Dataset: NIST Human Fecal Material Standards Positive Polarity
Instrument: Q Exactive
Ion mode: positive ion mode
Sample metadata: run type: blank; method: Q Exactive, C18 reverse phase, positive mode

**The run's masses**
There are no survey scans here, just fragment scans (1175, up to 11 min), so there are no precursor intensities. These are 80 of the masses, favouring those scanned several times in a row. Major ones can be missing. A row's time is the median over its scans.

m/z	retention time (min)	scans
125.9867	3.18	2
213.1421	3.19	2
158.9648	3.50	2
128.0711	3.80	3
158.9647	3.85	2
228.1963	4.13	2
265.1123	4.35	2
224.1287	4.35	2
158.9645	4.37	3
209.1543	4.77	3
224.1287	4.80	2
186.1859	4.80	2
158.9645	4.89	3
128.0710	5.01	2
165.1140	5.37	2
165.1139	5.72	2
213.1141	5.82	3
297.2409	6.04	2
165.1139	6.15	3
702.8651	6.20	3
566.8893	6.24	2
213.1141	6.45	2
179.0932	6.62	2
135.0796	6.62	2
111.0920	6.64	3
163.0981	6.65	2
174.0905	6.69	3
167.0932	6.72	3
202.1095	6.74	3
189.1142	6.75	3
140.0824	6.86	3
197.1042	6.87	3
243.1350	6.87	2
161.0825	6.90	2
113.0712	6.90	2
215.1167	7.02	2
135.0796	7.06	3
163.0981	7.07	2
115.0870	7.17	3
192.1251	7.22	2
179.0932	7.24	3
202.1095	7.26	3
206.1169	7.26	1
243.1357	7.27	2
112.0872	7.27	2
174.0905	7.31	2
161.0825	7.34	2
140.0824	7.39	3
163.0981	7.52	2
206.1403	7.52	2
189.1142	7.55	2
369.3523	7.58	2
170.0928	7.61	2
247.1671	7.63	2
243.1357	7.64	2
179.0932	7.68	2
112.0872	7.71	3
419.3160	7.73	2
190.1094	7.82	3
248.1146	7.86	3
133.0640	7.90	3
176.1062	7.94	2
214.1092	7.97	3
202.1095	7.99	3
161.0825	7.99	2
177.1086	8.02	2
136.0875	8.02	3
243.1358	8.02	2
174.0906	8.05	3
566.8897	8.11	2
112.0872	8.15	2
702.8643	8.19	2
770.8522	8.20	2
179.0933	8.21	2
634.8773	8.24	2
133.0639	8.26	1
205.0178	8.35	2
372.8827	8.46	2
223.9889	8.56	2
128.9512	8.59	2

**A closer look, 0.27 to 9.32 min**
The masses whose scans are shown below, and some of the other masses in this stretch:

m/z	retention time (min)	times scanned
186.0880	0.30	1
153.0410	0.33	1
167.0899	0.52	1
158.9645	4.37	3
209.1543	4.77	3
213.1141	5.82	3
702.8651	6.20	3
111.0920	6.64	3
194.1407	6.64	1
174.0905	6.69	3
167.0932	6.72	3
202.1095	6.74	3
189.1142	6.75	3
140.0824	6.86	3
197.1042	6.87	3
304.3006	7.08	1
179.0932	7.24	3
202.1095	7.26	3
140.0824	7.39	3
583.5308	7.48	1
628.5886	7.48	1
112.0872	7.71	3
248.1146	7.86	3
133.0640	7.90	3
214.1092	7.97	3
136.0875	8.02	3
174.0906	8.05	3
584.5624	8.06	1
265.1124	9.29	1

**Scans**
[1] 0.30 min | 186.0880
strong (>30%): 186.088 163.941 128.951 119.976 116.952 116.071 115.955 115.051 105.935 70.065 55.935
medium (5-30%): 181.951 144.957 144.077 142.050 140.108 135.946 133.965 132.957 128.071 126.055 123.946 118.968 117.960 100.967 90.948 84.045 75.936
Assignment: Best ion formula, uncertain: C7H12N3O3+. A better scan would help confirm this. Some main peaks are unassigned, so the spectrum may be mixed.

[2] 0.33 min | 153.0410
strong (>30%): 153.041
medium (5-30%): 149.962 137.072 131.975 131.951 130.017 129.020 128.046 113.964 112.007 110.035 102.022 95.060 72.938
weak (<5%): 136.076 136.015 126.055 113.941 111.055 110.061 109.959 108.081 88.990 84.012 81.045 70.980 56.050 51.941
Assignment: C5H5N4O2+; most likely C5H4N4O2 as [M+H]+. No structure assigned.

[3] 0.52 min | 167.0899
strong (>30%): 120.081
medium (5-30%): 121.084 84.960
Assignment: Likely Phenylalanine, NC(Cc1ccccc1)C(=O)O (C9H11NO2, [M+H]+). What was isolated is the M+1 isotope of that ion. Confidence 0.78.

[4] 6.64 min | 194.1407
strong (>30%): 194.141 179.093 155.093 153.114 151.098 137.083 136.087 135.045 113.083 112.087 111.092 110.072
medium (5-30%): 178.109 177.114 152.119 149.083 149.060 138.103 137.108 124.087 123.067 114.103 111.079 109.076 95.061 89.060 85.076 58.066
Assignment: Best ion formula, uncertain: C9H16N5+. Confidence 0.83.
Annotated peaks:
  m/z 58.066 C3H8N+ loss of C6H8N4
  m/z 85.076 C4H9N2+ loss of C5H7N3
  m/z 95.061 C5H7N2+ loss of C4H9N3
  m/z 109.076 C6H9N2+ loss of C3H7N3
  m/z 110.072 C5H8N3+ loss of C4H8N2
  m/z 111.092 C6H11N2+ loss of C3H5N3
  m/z 112.087 C5H10N3+ loss of C4H6N2
  m/z 113.083 C4H9N4+ loss of C5H7N
  m/z 114.103 C5H12N3+ loss of C4H4N2
  m/z 123.067 C5H7N4+ loss of C4H9N
  m/z 124.087 C6H10N3+ loss of C3H6N2
  m/z 136.087 C7H10N3+ loss of C2H6N2
  m/z 137.083 C6H9N4+ loss of C3H7N
  m/z 137.108 C8H13N2+ loss of CH3N3
  m/z 138.103 C7H12N3+ loss of C2H4N2
  m/z 149.083 C7H9N4+ loss of C2H7N
  m/z 151.098 C7H11N4+ loss of C2H5N
  m/z 152.119 C8H14N3+ loss of CH2N2
  m/z 153.114 C7H13N4+ loss of C2H3N
  m/z 178.109 C8H12N5+ loss of CH4
  m/z 194.141 C9H16N5+ precursor

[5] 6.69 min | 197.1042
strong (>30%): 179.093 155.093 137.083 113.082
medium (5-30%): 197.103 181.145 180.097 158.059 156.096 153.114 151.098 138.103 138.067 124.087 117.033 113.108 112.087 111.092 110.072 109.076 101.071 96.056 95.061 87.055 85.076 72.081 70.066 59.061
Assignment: C8H13N4O2+; most likely C8H12N4O2 as [M+H]+. No structure assigned. Confidence 0.87.
Annotated peaks:
  m/z 59.061 C2H7N2+ loss of C6H6N2O2
  m/z 70.066 C4H8N+ loss of C4H5N3O2
  m/z 72.081 C4H10N+ loss of C4H3N3O2
  m/z 85.076 C4H9N2+ loss of C4H4N2O2
  m/z 87.055 C3H7N2O+ loss of C5H6N2O
  m/z 95.061 C5H7N2+ loss of C3H6N2O2
  m/z 96.056 C4H6N3+ loss of C4H7NO2
  m/z 101.071 C4H9N2O+ loss of C4H4N2O
  m/z 109.076 C6H9N2+ loss of C2H4N2O2
  m/z 110.072 C5H8N3+ loss of C3H5NO2
  m/z 111.092 C6H11N2+ loss of C2H2N2O2
  m/z 112.087 C5H10N3+ loss of C3H3NO2
  m/z 113.082 C4H9N4+ loss of C4H4O2
  m/z 113.108 C6H13N2+ loss of C2N2O2
  m/z 124.087 C6H10N3+ loss of C2H3NO2
  m/z 137.083 C6H9N4+ loss of C2H4O2
  m/z 138.067 C6H8N3O+ loss of C2H5NO
  m/z 138.103 C7H12N3+ loss of CHNO2
  m/z 151.098 C7H11N4+ loss of CH2O2
  m/z 153.114 C7H13N4+ loss of CO2
  m/z 155.093 C6H11N4O+ loss of C2H2O
  m/z 179.093 C8H11N4O+ loss of H2O
  m/z 197.103 C8H13N4O2+ precursor

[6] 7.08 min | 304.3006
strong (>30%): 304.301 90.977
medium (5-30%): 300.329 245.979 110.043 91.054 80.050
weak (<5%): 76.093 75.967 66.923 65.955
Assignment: Best ion formula, uncertain: C21H38N+. A better scan would help confirm this.

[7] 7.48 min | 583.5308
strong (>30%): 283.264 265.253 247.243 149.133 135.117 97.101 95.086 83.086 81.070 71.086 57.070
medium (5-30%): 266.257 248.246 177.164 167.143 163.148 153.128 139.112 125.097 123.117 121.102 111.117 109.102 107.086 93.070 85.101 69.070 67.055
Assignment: Best ion formula, uncertain: C36H71O5+. A better scan would help confirm this. Confidence 0.88.
Annotated peaks:
  m/z 57.070 C4H9+
  m/z 67.055 C5H7+
  m/z 69.070 C5H9+
  m/z 71.086 C5H11+
  m/z 81.070 C6H9+
  m/z 83.086 C6H11+
  m/z 85.101 C6H13+
  m/z 93.070 C7H9+
  m/z 95.086 C7H11+
  m/z 97.101 C7H13+
  m/z 107.086 C8H11+
  m/z 109.102 C8H13+
  m/z 111.117 C8H15+
  m/z 121.102 C9H13+
  m/z 123.117 C9H15+
  m/z 125.097 C8H13O+
  m/z 135.117 C10H15+
  m/z 139.112 C9H15O+
  m/z 149.133 C11H17+
  m/z 153.128 C10H17O+
  m/z 163.148 C12H19+
  m/z 167.143 C11H19O+
  m/z 177.164 C13H21+
  m/z 247.243 C18H31+
  m/z 265.253 C18H33O+
  m/z 283.264 C18H35O2+

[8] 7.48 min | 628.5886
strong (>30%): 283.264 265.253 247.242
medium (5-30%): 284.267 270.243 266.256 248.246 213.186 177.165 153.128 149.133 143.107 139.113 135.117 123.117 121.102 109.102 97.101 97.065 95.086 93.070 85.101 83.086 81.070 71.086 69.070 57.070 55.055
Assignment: Tentatively (18-ethoxy-18-oxooctadecan-7-yl) 12-hydroxyoctadecanoate, CCCCCCC(O)CCCCCCCCCCC(=O)OC(CCCCCC)CCCCCCCCCCC(=O)OCC or a related isomer (C38H74O5, [M+NH4]+). Confidence 0.50.
Annotated peaks:
  m/z 55.055 C4H7+
  m/z 57.070 C4H9+
  m/z 69.070 C5H9+
  m/z 71.086 C5H11+
  m/z 81.070 C6H9+
  m/z 83.086 C6H11+
  m/z 85.101 C6H13+
  m/z 93.070 C7H9+
  m/z 95.086 C7H11+
  m/z 97.065 C6H9O+
  m/z 97.101 C7H13+
  m/z 109.102 C8H13+
  m/z 121.102 C9H13+
  m/z 123.117 C9H15+
  m/z 135.117 C10H15+
  m/z 139.113 C9H15O+
  m/z 143.107 C8H15O2+
  m/z 149.133 C11H17+
  m/z 153.128 C10H17O+
  m/z 177.165 C13H21+
  m/z 213.186 C13H25O2+
  m/z 247.242 C18H31+
  m/z 265.253 C18H33O+
  m/z 270.243 C16H32NO2+
  m/z 283.264 C18H35O2+
Structure candidates for C38H74O5 [M+NH4]+, most likely first:
  (18-ethoxy-18-oxooctadecan-7-yl) 12-hydroxyoctadecanoate, CCCCCCC(O)CCCCCCCCCCC(=O)OC(CCCCCC)CCCCCCCCCCC(=O)OCC 0.22
  something else 0.78

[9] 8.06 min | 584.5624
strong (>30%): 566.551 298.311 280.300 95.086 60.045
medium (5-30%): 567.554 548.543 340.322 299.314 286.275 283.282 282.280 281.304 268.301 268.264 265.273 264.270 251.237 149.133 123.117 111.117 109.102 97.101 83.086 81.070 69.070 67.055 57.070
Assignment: A weak lead: Cer 36:0;O3, C36H73NO4, [M+H]+. Confidence 0.55.
Annotated peaks:
  m/z 57.070 C4H9+
  m/z 60.045 C2H6NO+
  m/z 67.055 C5H7+
  m/z 69.070 C5H9+
  m/z 81.070 C6H9+
  m/z 83.086 C6H11+
  m/z 95.086 C7H11+
  m/z 97.101 C7H13+
  m/z 109.102 C8H13+
  m/z 111.117 C8H15+
  m/z 123.117 C9H15+
  m/z 149.133 C11H17+
  m/z 251.237 C17H31O+
  m/z 264.270 C18H34N+
  m/z 268.264 C17H34NO+
  m/z 268.301 C18H38N+
  m/z 280.300 C19H38N+
  m/z 282.280 C18H36NO+
  m/z 286.275 C17H36NO2+
  m/z 298.311 C19H40NO+
  m/z 340.322 C21H42NO2+
  m/z 548.543 C36H70NO2+ loss of 2 H2O
  m/z 566.551 C36H72NO3+ loss of H2O

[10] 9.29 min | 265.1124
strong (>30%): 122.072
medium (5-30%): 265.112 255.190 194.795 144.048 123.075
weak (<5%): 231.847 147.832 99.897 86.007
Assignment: The ion is C12H17N4OS+. Confidence 0.98. Class: Diazines. A better scan would help confirm this.
Annotated peaks:
  m/z 86.007 C3H4NS+ loss of C9H13N3O
  m/z 122.072 C6H8N3+ loss of C6H9NOS
  m/z 144.048 C6H10NOS+ loss of C6H7N3
  m/z 265.112 C12H17N4OS+ precursor

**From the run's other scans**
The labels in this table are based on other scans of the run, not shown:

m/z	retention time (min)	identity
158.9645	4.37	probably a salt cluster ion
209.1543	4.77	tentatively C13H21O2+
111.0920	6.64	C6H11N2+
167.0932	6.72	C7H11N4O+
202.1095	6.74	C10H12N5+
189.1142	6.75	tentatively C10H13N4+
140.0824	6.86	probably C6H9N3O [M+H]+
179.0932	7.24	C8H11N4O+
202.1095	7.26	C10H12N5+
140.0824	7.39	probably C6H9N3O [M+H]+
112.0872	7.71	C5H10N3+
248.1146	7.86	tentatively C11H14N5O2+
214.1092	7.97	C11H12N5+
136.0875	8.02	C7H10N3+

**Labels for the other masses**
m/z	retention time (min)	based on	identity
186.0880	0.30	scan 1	tentatively C7H12N3O3+ (the spectrum may be mixed)
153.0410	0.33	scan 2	probably C5H4N4O2 [M+H]+
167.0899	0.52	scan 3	perhaps an isotope peak of C9H12NO2+
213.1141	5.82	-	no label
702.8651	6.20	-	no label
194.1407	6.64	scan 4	tentatively C9H16N5+
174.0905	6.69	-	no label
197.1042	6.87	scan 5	probably C8H12N4O2 [M+H]+
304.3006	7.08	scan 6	tentatively C21H38N+
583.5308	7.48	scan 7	tentatively C36H71O5+
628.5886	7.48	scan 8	tentatively (18-ethoxy-18-oxooctadecan-7-yl) 12-hydroxyoctadecanoate or an isomer, C38H74O5 [M+NH4]+
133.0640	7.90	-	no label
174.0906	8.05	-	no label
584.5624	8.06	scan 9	tentatively Cer 36:0;O3, C36H73NO4 [M+H]+
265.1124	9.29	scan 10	probably C12H17N4OS+